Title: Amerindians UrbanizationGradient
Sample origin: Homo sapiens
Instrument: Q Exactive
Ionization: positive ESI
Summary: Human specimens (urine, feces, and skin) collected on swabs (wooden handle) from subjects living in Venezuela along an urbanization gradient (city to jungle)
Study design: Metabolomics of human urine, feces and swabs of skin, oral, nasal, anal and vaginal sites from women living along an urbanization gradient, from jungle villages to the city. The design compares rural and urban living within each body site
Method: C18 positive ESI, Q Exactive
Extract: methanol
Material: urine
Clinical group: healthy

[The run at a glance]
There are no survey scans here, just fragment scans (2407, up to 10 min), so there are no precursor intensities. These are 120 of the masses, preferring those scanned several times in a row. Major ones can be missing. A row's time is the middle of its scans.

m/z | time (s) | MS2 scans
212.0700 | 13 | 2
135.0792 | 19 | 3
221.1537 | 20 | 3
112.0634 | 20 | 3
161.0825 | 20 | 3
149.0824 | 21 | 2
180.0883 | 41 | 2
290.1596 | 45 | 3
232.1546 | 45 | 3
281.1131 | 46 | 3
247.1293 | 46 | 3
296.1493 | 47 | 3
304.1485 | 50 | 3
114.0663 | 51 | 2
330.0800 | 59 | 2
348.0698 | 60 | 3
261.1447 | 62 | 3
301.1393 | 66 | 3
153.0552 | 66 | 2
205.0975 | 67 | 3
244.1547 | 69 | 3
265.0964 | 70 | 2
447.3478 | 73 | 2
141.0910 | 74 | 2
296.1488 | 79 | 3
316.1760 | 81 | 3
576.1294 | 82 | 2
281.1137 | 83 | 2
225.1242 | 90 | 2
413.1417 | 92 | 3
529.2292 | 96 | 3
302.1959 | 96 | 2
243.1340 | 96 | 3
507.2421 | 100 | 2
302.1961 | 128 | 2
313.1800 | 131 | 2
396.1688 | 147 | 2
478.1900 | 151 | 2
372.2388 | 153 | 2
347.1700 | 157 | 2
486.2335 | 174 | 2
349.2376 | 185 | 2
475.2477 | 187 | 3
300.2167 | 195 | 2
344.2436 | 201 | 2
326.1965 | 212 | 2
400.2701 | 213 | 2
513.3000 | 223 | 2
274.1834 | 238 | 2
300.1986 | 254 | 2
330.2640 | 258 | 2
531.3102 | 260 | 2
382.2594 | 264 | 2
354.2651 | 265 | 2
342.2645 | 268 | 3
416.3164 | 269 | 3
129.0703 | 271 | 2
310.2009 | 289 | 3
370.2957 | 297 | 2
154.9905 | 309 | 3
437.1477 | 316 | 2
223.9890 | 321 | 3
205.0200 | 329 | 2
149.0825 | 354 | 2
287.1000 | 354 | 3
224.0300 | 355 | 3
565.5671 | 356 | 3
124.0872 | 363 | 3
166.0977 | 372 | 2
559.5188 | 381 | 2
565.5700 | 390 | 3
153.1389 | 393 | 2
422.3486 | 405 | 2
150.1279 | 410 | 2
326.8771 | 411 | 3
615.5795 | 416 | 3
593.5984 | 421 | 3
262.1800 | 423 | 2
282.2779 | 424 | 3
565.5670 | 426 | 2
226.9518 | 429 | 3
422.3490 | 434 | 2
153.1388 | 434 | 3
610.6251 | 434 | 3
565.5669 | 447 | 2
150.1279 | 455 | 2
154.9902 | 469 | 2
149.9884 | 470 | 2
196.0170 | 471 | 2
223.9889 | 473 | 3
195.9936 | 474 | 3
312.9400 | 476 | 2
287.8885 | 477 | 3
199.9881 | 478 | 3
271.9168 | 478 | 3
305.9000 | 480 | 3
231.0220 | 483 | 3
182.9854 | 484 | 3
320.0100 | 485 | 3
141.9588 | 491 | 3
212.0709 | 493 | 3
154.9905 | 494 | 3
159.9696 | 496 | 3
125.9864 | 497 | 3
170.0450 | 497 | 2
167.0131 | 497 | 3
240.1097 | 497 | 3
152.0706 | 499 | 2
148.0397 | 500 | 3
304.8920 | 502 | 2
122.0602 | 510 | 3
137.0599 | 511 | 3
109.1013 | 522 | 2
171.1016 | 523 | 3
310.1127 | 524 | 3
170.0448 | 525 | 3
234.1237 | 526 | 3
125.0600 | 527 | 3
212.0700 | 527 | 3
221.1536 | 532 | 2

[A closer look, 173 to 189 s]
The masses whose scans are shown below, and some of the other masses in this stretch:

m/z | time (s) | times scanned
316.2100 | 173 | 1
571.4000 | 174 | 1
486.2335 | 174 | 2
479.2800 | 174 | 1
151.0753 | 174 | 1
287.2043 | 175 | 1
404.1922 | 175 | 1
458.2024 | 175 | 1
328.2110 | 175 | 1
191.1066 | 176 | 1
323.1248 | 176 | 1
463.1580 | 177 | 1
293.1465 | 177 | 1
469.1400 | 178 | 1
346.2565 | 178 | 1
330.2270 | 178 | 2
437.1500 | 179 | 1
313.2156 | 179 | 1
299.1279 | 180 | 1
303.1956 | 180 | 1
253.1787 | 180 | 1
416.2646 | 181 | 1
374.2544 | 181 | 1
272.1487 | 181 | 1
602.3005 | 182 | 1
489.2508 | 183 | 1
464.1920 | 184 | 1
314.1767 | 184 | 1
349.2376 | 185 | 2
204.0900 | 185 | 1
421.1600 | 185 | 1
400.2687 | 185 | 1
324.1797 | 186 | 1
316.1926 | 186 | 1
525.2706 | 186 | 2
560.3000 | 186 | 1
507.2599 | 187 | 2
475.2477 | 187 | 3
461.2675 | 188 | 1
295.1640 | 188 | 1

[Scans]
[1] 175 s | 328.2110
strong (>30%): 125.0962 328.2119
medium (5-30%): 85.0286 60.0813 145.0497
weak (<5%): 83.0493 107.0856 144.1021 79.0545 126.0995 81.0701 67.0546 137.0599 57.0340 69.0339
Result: Tentative composition C17H30NO5+.
Peak formulas, by exact mass:
m/z 60.0813 C3H10N+
m/z 83.0493 C5H7O+
m/z 85.0286 C4H5O2+
m/z 107.0856 C8H11+
m/z 125.0962 C8H13O+
m/z 145.0497 C6H9O4+
m/z 328.2119 C17H30NO5+ (precursor)

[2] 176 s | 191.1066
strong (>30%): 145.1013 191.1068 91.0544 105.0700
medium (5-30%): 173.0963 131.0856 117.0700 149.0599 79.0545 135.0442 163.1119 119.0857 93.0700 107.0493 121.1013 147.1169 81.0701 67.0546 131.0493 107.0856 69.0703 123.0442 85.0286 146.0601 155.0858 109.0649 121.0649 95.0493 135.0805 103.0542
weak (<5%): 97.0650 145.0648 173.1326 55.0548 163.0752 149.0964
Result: C12H14O2, [M+H]+: CCC=Cc1oc(O)c2c1CCC=C2 or an isomer (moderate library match).
Peak formulas, by exact mass:
m/z 55.0548 C4H7+
m/z 67.0546 C5H7+
m/z 79.0545 C6H7+
m/z 81.0701 C6H9+
m/z 91.0544 C7H7+
m/z 93.0700 C7H9+ loss of C5H6O2
m/z 95.0493 C6H7O+ loss of C6H8O
m/z 103.0542 C8H7+ loss of C4H8O2
m/z 105.0700 C8H9+ loss of C4H6O2
m/z 107.0493 C7H7O+ loss of C5H8O
m/z 107.0856 C8H11+ loss of C4H4O2
m/z 117.0700 C9H9+ loss of C3H6O2
m/z 119.0857 C9H11+ loss of C3H4O2
m/z 121.0649 C8H9O+ loss of C4H6O
m/z 121.1013 C9H13+ loss of C3H2O2
m/z 131.0493 C9H7O+ loss of C3H8O
m/z 131.0856 C10H11+ loss of C2H4O2
m/z 135.0442 C8H7O2+ loss of C4H8
m/z 145.0648 C10H9O+ loss of C2H6O
m/z 145.1013 C11H13+ loss of CH2O2
m/z 149.0599 C9H9O2+ loss of C3H6
m/z 155.0858 C12H11+ loss of 2 H2O
m/z 163.1119 C11H15O+ loss of CO
m/z 173.0963 C12H13O+ loss of H2O
m/z 191.1068 C12H15O2+ (precursor)

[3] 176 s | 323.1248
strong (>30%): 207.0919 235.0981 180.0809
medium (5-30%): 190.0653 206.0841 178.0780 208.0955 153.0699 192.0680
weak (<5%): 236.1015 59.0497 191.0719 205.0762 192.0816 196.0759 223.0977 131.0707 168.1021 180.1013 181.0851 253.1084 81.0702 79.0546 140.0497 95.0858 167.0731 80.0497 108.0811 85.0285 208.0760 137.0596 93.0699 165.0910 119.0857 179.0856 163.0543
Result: Ranked ion formulas (unconfirmed): C15H19N2O6+, score 0.32.

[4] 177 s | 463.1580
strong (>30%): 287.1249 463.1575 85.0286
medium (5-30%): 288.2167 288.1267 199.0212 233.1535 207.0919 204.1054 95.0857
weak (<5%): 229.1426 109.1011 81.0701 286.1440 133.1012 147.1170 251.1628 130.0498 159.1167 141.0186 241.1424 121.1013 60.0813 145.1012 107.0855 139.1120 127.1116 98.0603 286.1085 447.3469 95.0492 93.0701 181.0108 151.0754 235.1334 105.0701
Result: Ion C21H28NaO10+, likely [M+Na]+ of C21H28O10; structure open.
Peak formulas, by exact mass:
m/z 81.0701 C6H9+
m/z 85.0286 C4H5O2+
m/z 95.0857 C7H11+
m/z 107.0855 C8H11+
m/z 109.1011 C8H13+
m/z 121.1013 C9H13+
m/z 133.1012 C10H13+
m/z 141.0186 C6H5O4+
m/z 145.1012 C11H13+
m/z 147.1170 C11H15+
m/z 159.1167 C12H15+
m/z 199.0212 C6H8NaO6+
m/z 233.1535 C15H21O2+
m/z 241.1424 C11H22NaO4+
m/z 251.1628 C13H24NaO3+
m/z 287.1249 C15H20NaO4+
m/z 463.1575 C21H28NaO10+ (precursor)

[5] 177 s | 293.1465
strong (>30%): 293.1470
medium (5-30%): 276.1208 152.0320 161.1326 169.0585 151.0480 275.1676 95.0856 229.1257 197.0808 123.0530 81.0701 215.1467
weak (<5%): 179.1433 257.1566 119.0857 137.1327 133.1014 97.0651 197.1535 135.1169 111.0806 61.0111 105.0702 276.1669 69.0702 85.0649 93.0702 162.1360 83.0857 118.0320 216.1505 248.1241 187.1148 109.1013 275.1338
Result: Ion C13H22N2NaO4+, likely [M+Na]+ of C13H22N2O4; structure open.
Peak formulas, by exact mass:
m/z 69.0702 C5H9+
m/z 81.0701 C6H9+
m/z 83.0857 C6H11+
m/z 85.0649 C5H9O+
m/z 93.0702 C7H9+
m/z 95.0856 C7H11+
m/z 97.0651 C6H9O+
m/z 105.0702 C8H9+
m/z 109.1013 C8H13+
m/z 111.0806 C7H11O+
m/z 119.0857 C9H11+
m/z 123.0530 C4H8N2NaO+
m/z 133.1014 C10H13+
m/z 135.1169 C10H15+
m/z 137.1327 C10H17+
m/z 151.0480 C5H8N2NaO2+
m/z 152.0320 C5H7NNaO3+
m/z 161.1326 C12H17+
m/z 169.0585 C5H10N2NaO3+
m/z 179.1433 C12H19O+
m/z 197.0808 C10H13O4+ loss of C3H9N2Na
m/z 197.1535 C12H21O2+ loss of CHN2NaO2
m/z 276.1208 C13H19NNaO4+ loss of NH3
m/z 293.1470 C13H22N2NaO4+ (precursor)

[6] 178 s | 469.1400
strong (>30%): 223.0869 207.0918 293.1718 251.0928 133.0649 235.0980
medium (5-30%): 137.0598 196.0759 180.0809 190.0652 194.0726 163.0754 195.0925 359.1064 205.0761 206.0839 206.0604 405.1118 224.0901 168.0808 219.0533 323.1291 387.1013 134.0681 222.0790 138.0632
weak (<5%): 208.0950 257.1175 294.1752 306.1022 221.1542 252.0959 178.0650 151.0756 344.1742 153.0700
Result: Tentative composition C22H22ClN6O4+.
Ranked candidates for C22H21ClN6O4 [M+H]+:
O=C(O)C(O)CCc1nc(Cl)c(CO)n1Cc1ccc(-c2ccccc2-c2nn[nH]n2)cc1 (in silico) (11%)
O=C(O)CCC(O)c1nc(Cl)c(CO)n1Cc1ccc(-c2ccccc2-c2nn[nH]n2)cc1 (in silico) (3%)
not listed (86%)
Peak formulas, by exact mass:
m/z 133.0649 C9H9O+
m/z 168.0808 C12H10N+
m/z 180.0809 C13H10N+
m/z 190.0652 C14H8N+
m/z 195.0925 C13H11N2+
m/z 196.0759 C13H10NO+
m/z 205.0761 C14H9N2+
m/z 206.0604 C14H8NO+
m/z 207.0918 C14H11N2+
m/z 219.0533 C8H12ClN2O3+
m/z 222.0790 C11H13ClN3+
m/z 223.0869 C14H11N2O+
m/z 251.0928 C14H11N4O+

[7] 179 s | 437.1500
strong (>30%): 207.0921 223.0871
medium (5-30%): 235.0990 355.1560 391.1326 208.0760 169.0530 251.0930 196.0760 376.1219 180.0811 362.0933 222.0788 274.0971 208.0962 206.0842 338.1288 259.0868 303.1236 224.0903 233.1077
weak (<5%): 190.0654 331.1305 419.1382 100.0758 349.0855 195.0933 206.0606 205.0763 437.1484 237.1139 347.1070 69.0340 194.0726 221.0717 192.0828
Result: Ion C22H22ClN6O2+, likely [M+H]+ of C22H21ClN6O2; structure open.
Peak formulas, by exact mass:
m/z 169.0530 C8H10ClN2+
m/z 180.0811 C13H10N+
m/z 190.0654 C14H8N+
m/z 196.0760 C13H10NO+
m/z 207.0921 C14H11N2+
m/z 208.0760 C14H10NO+
m/z 223.0871 C14H11N2O+
m/z 233.1077 C16H13N2+
m/z 251.0930 C14H11N4O+
m/z 259.0868 C17H11N2O+
m/z 274.0971 C17H12N3O+
m/z 303.1236 C18H15N4O+
m/z 331.1305 C18H15N6O+
m/z 355.1560 C22H19N4O+ loss of H3ClN2O
m/z 437.1484 C22H22ClN6O2+ (precursor)

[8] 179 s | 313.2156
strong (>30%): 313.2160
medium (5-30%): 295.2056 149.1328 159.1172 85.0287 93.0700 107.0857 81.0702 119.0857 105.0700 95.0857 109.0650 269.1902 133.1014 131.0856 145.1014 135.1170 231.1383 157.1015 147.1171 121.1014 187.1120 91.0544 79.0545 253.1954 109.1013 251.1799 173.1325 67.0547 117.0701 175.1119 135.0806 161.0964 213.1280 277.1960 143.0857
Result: Ion formula C21H29O2+; adduct and structure open. Possibly formed in the source.
Peak formulas, by exact mass:
m/z 67.0547 C5H7+
m/z 79.0545 C6H7+
m/z 81.0702 C6H9+
m/z 85.0287 C4H5O2+
m/z 91.0544 C7H7+
m/z 93.0700 C7H9+
m/z 95.0857 C7H11+
m/z 105.0700 C8H9+
m/z 107.0857 C8H11+
m/z 109.0650 C7H9O+
m/z 109.1013 C8H13+
m/z 117.0701 C9H9+
m/z 119.0857 C9H11+
m/z 121.1014 C9H13+
m/z 131.0856 C10H11+
m/z 133.1014 C10H13+
m/z 135.0806 C9H11O+
m/z 135.1170 C10H15+
m/z 143.0857 C11H11+
m/z 145.1014 C11H13+
m/z 147.1171 C11H15+
m/z 149.1328 C11H17+
m/z 157.1015 C12H13+
m/z 159.1172 C12H15+
m/z 161.0964 C11H13O+
m/z 173.1325 C13H17+
m/z 175.1119 C12H15O+
m/z 187.1120 C13H15O+
m/z 213.1280 C15H17O+
m/z 231.1383 C15H19O2+ loss of C6H10
m/z 251.1799 C19H23+ loss of C2H6O2
m/z 253.1954 C19H25+ loss of C2H4O2
m/z 269.1902 C19H25O+ loss of C2H4O
m/z 277.1960 C21H25+ loss of 2 H2O
m/z 295.2056 C21H27O+ loss of H2O
m/z 313.2160 C21H29O2+ (precursor)

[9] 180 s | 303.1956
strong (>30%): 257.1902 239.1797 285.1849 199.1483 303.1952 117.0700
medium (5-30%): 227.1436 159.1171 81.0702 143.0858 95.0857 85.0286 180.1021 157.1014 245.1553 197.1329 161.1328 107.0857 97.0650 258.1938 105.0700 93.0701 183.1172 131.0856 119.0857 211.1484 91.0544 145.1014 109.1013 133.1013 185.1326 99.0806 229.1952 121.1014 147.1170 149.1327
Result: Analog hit: Quadrone | CC1(C)CC23C4COC(=O)C2CCC1C3CC4=O | [M+H]+ | delta +54.0470 | +C4H6. So [M+H]+ of C19H26O3. The link is tentative.
Peak formulas, by exact mass:
m/z 81.0702 C6H9+
m/z 91.0544 C7H7+
m/z 93.0701 C7H9+
m/z 95.0857 C7H11+
m/z 105.0700 C8H9+
m/z 107.0857 C8H11+
m/z 109.1013 C8H13+
m/z 117.0700 C9H9+
m/z 119.0857 C9H11+
m/z 121.1014 C9H13+
m/z 131.0856 C10H11+
m/z 133.1013 C10H13+
m/z 143.0858 C11H11+
m/z 145.1014 C11H13+
m/z 147.1170 C11H15+
m/z 149.1327 C11H17+
m/z 157.1014 C12H13+
m/z 159.1171 C12H15+
m/z 161.1328 C12H17+
m/z 183.1172 C14H15+
m/z 185.1326 C14H17+
m/z 197.1329 C15H17+
m/z 199.1483 C15H19+
m/z 211.1484 C16H19+ loss of C3H8O3
m/z 229.1952 C17H25+ loss of C2H2O3
m/z 239.1797 C18H23+ loss of CH2O2 + H2O
m/z 245.1553 C16H21O2+ loss of C3H6O
m/z 257.1902 C18H25O+ loss of CH2O2
m/z 285.1849 C19H25O2+ loss of H2O
m/z 303.1952 C19H27O3+ (precursor)

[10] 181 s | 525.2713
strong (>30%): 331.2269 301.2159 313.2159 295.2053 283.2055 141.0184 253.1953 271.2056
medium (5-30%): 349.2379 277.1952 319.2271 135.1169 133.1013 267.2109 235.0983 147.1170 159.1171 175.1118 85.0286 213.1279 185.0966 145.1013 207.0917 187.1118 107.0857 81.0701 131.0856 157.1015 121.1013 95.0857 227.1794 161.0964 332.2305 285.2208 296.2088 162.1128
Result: Ion C27H41O10+, likely [M+H]+ of C27H40O10; structure open. Class: Steroids and steroid derivatives.
Ranked candidates for C27H40O10 [M+H]+:
CC12CC(=O)C3C(CCC4CC(O)CCC43C)C1CCC2C(=O)COC1OC(C(=O)O)C(O)C(O)C1O (8%)
CC12CC(=O)C3C(CCC4CC(OC5OC(C(=O)O)C(O)C(O)C5O)CCC43C)C1CCC2C(=O)CO (7%)
CC12CCC(=O)CC1CCC1C2CCC2(C)C1CCC2(O)C(=O)COC1OC(C(=O)O)C(O)C(O)C1O (in silico) (3%)
not listed (82%)
Peak formulas, by exact mass:
m/z 81.0701 C6H9+
m/z 85.0286 C4H5O2+
m/z 95.0857 C7H11+
m/z 107.0857 C8H11+
m/z 121.1013 C9H13+
m/z 131.0856 C10H11+
m/z 133.1013 C10H13+
m/z 135.1169 C10H15+
m/z 141.0184 C6H5O4+
m/z 145.1013 C11H13+
m/z 147.1170 C11H15+
m/z 157.1015 C12H13+
m/z 159.1171 C12H15+
m/z 161.0964 C11H13O+
m/z 175.1118 C12H15O+
m/z 185.0966 C13H13O+
m/z 187.1118 C13H15O+
m/z 213.1279 C15H17O+
m/z 227.1794 C17H23+
m/z 253.1953 C19H25+
m/z 267.2109 C20H27+
m/z 271.2056 C19H27O+
m/z 277.1952 C21H25+
m/z 283.2055 C20H27O+
m/z 285.2208 C20H29O+
m/z 295.2053 C21H27O+
m/z 301.2159 C20H29O2+
m/z 313.2159 C21H29O2+
m/z 319.2271 C20H31O3+
m/z 331.2269 C21H31O3+
m/z 349.2379 C21H33O4+

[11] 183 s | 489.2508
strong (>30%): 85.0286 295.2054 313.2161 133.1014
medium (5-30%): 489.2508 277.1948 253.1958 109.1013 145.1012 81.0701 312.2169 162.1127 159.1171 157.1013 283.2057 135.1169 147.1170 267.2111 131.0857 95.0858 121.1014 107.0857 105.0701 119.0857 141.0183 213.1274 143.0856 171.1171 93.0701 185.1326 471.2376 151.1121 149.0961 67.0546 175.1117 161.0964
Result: Ion formula C27H37O8+; adduct and structure open. Class: Steroids and steroid derivatives.
Ranked candidates:
CC12CC(=O)C3C(CCC4CC(O)CCC43C)C1CCC2C(=O)COC1OC(C(=O)O)C(O)C(O)C1O as [M+H-2H2O]+ (13%)
C#CC1(OC2OC(C(=O)O)C(O)C(O)C2O)CCC2C3CCC4=CC(=O)CCC4C3CCC21CC as [M+H]+ (3%)
CC12CC(=O)C3C(CCC4CC(OC5OC(C(=O)O)C(O)C(O)C5O)CCC43C)C1CCC2C(=O)CO as [M+H-2H2O]+ (3%)
not listed (81%)
Peak formulas, by exact mass:
m/z 67.0546 C5H7+
m/z 81.0701 C6H9+
m/z 85.0286 C4H5O2+
m/z 93.0701 C7H9+
m/z 95.0858 C7H11+
m/z 105.0701 C8H9+
m/z 107.0857 C8H11+
m/z 109.1013 C8H13+
m/z 119.0857 C9H11+
m/z 121.1014 C9H13+
m/z 131.0857 C10H11+
m/z 133.1014 C10H13+
m/z 135.1169 C10H15+
m/z 141.0183 C6H5O4+
m/z 143.0856 C11H11+
m/z 145.1012 C11H13+
m/z 147.1170 C11H15+
m/z 149.0961 C10H13O+
m/z 151.1121 C10H15O+
m/z 157.1013 C12H13+
m/z 159.1171 C12H15+
m/z 161.0964 C11H13O+
m/z 171.1171 C13H15+
m/z 175.1117 C12H15O+
m/z 185.1326 C14H17+
m/z 213.1274 C15H17O+
m/z 253.1958 C19H25+
m/z 267.2111 C20H27+
m/z 277.1948 C21H25+
m/z 283.2057 C20H27O+
m/z 295.2054 C21H27O+
m/z 313.2161 C21H29O2+
m/z 471.2376 C27H35O7+ loss of H2O
m/z 489.2508 C27H37O8+ (precursor)

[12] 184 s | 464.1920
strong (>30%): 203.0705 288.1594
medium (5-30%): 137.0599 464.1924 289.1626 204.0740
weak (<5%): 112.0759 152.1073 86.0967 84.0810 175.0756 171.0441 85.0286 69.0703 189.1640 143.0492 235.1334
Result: Ion C23H30NO9+, likely [M+H]+ of C23H29NO9; structure open. Class: Organooxygen compounds.
Ranked candidates for C23H29NO9 [M+H]+:
COc1cc(C=CC=CC(=O)N2CCCCC2)ccc1OC1OC(C(=O)O)C(O)C(O)C1O (in silico) (21%)
COc1ccc(C=CC=CC(=O)N2CCCCC2)cc1OC1OC(C(=O)O)C(O)C(O)C1O (in silico) (3%)
not listed (76%)
Peak formulas, by exact mass:
m/z 112.0759 C6H10NO+
m/z 137.0599 C8H9O2+
m/z 152.1073 C9H14NO+
m/z 203.0705 C12H11O3+
m/z 288.1594 C17H22NO3+
m/z 464.1924 C23H30NO9+ (precursor)

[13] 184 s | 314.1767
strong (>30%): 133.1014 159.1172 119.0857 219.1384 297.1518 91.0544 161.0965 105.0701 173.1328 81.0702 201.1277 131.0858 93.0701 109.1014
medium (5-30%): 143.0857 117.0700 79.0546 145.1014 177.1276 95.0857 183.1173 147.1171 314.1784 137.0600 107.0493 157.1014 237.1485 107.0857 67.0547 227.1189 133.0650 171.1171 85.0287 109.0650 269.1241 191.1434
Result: Ion formula C16H28NO3S+; adduct and structure open.
Peak formulas, by exact mass:
m/z 67.0547 C5H7+
m/z 79.0546 C6H7+
m/z 81.0702 C6H9+
m/z 85.0287 C4H5O2+
m/z 91.0544 C7H7+
m/z 93.0701 C7H9+
m/z 95.0857 C7H11+
m/z 105.0701 C8H9+
m/z 107.0493 C7H7O+
m/z 107.0857 C8H11+
m/z 109.0650 C7H9O+
m/z 109.1014 C8H13+
m/z 117.0700 C9H9+
m/z 119.0857 C9H11+
m/z 131.0858 C10H11+
m/z 133.0650 C9H9O+
m/z 133.1014 C10H13+
m/z 137.0600 C8H9O2+
m/z 143.0857 C11H11+
m/z 145.1014 C11H13+
m/z 147.1171 C11H15+
m/z 157.1014 C12H13+
m/z 159.1172 C12H15+
m/z 161.0965 C11H13O+
m/z 171.1171 C13H15+
m/z 173.1328 C13H17+
m/z 177.1276 C12H17O+
m/z 183.1173 C14H15+
m/z 191.1434 C13H19O+
m/z 201.1277 C14H17O+
m/z 219.1384 C14H19O2+
m/z 237.1485 C14H21O3+ loss of C2H7NS
m/z 297.1518 C16H25O3S+ loss of NH3
m/z 314.1784 C16H28NO3S+ (precursor)

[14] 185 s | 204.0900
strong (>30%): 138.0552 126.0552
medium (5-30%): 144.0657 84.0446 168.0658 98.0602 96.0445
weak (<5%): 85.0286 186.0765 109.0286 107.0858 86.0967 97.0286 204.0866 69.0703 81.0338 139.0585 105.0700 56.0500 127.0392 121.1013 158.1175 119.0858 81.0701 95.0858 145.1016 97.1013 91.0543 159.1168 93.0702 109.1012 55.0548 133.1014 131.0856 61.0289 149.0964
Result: By mass alone: 138.0552 C7H8NO2+, 98.0602 C5H8NO+, 96.0445 C5H6NO+, 84.0446 C4H6NO+.

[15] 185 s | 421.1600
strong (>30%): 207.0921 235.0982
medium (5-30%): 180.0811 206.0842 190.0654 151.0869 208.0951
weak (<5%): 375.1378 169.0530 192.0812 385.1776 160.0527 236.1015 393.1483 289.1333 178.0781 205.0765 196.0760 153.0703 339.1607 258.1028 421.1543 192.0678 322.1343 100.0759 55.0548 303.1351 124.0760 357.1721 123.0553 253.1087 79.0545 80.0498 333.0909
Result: By mass alone: 151.0869 C8H11N2O+. Ranked ion formulas (unconfirmed): C14H26N6O7P+, score 0.10.

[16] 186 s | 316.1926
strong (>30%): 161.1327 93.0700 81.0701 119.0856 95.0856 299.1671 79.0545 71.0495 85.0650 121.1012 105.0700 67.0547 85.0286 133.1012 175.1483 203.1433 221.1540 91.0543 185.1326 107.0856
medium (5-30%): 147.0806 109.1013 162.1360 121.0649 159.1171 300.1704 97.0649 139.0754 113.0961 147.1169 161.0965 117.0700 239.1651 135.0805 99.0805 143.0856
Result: Tentative composition C16H30NO3S+.
Peak formulas, by exact mass:
m/z 67.0547 C5H7+
m/z 71.0495 C4H7O+
m/z 79.0545 C6H7+
m/z 81.0701 C6H9+
m/z 85.0286 C4H5O2+
m/z 85.0650 C5H9O+
m/z 91.0543 C7H7+
m/z 93.0700 C7H9+
m/z 95.0856 C7H11+
m/z 97.0649 C6H9O+
m/z 99.0805 C6H11O+
m/z 105.0700 C8H9+
m/z 107.0856 C8H11+
m/z 109.1013 C8H13+
m/z 113.0961 C7H13O+
m/z 117.0700 C9H9+
m/z 119.0856 C9H11+
m/z 121.0649 C8H9O+
m/z 121.1012 C9H13+
m/z 133.1012 C10H13+
m/z 135.0805 C9H11O+
m/z 139.0754 C8H11O2+
m/z 143.0856 C11H11+
m/z 147.0806 C10H11O+
m/z 147.1169 C11H15+
m/z 159.1171 C12H15+
m/z 161.0965 C11H13O+
m/z 161.1327 C12H17+
m/z 175.1483 C13H19+
m/z 185.1326 C14H17+
m/z 203.1433 C14H19O+
m/z 221.1540 C14H21O2+
m/z 239.1651 C14H23O3+ loss of C2H7NS
m/z 299.1671 C16H27O3S+ loss of NH3

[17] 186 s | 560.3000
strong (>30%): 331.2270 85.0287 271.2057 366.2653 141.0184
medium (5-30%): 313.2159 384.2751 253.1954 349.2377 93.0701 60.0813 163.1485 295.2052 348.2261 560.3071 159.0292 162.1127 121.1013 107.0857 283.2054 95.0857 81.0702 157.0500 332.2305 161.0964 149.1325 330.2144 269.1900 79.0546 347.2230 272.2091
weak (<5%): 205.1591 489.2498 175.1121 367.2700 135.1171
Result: By mass alone: 163.1485 C12H19+, 162.1127 C7H16NO3+, 149.1325 C11H17+, 121.1013 C9H13+, 107.0857 C8H11+, 95.0857 C7H11+, 93.0701 C7H9+, 85.0287 C4H5O2+, 81.0702 C6H9+, 79.0546 C6H7+, 60.0813 C3H10N+. Possible markers: 85.0287 (the acylcarnitine marker). Ranked ion formulas (unconfirmed): C27H47NO9P+, score 0.49; C34H42NO6+, score 0.28.

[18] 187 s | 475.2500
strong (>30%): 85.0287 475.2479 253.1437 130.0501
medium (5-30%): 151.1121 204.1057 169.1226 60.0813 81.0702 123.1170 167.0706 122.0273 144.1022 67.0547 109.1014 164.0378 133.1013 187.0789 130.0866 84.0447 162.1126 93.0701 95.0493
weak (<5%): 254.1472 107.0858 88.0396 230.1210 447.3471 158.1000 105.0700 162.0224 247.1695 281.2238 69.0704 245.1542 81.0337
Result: Ion C22H39N2O7S+, likely [M+H]+ of C22H38N2O7S; structure open.
Ranked candidates for C22H38N2O7S [M+H]+:
CCCCCC=CC(CC(=O)OC(CC(=O)[O-])C[N+](C)(C)C)SCC(NC(C)=O)C(=O)O (in silico) (11%)
CCCCCC=CC(CC(=O)OC(CCC(=O)[O-])[N+](C)(C)C)SCC(NC(C)=O)C(=O)O (in silico) (5%)
not listed (84%)
Peak formulas, by exact mass:
m/z 60.0813 C3H10N+
m/z 67.0547 C5H7+
m/z 81.0702 C6H9+
m/z 84.0447 C4H6NO+
m/z 85.0287 C4H5O2+
m/z 93.0701 C7H9+
m/z 95.0493 C6H7O+
m/z 109.1014 C8H13+
m/z 122.0273 C3H8NO2S+
m/z 123.1170 C9H15+
m/z 130.0501 C5H8NO3+
m/z 130.0866 C6H12NO2+
m/z 133.1013 C10H13+
m/z 144.1022 C7H14NO2+
m/z 151.1121 C10H15O+
m/z 162.1126 C7H16NO3+
m/z 164.0378 C5H10NO3S+
m/z 167.0706 C9H11O3+
m/z 169.1226 C10H17O2+
m/z 187.0789 C9H15O2S+
m/z 204.1057 C9H18NO2S+
m/z 253.1437 C14H21O4+
m/z 475.2479 C22H39N2O7S+ (precursor)

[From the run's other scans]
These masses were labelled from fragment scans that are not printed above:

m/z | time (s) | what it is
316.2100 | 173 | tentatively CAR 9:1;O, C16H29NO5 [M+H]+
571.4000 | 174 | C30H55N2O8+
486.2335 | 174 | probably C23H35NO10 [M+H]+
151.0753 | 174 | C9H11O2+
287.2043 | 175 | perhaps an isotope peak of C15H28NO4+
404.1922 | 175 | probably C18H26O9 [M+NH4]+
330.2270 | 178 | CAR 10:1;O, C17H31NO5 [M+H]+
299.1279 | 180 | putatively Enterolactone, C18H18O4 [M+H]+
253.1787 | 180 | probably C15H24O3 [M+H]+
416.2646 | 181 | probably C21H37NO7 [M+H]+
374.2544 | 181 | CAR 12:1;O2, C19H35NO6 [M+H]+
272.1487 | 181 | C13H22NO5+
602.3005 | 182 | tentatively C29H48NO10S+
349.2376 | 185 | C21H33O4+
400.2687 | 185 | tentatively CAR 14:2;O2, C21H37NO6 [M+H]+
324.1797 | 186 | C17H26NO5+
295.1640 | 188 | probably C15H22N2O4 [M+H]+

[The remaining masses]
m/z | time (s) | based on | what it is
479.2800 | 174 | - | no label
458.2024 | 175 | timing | probably [M+NH4]+ of the molecule that gives 463.1580 (C21H28O10)
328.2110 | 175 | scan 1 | tentatively C17H30NO5+
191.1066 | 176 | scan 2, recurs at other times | tentatively CCC=Cc1oc(O)c2c1CCC=C2 or an isomer, C12H14O2 [M+H]+ (perhaps background, or a peak's tail)
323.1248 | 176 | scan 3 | no label
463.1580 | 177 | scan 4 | probably C21H28O10 [M+Na]+
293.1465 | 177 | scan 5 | probably C13H22N2O4 [M+Na]+
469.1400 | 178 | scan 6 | tentatively C22H22ClN6O4+
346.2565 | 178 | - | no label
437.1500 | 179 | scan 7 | probably C22H21ClN6O2 [M+H]+
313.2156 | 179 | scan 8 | C21H29O2+
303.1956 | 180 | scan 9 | probably C19H26O3 [M+H]+
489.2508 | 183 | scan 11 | C27H37O8+
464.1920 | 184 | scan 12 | probably C23H29NO9 [M+H]+
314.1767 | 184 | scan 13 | C16H28NO3S+
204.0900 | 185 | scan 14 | no label
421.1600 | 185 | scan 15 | no label
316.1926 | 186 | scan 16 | tentatively C16H30NO3S+
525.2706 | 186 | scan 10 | probably C27H40O10 [M+H]+
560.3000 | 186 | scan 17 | no label
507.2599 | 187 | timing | probably [M+H-H2O]+ of the molecule that gives 525.2706 (C27H40O10)
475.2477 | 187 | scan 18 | probably C22H38N2O7S [M+H]+
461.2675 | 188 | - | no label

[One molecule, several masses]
- At 177 s, 2 masses probably come from one molecule, C21H28O10: 463.1580 [M+Na]+ and 458.2024 [M+NH4]+.
- At 186 s, 2 masses probably come from one molecule, C27H40O10: 525.2706 [M+H]+ and 507.2599 [M+H-H2O]+.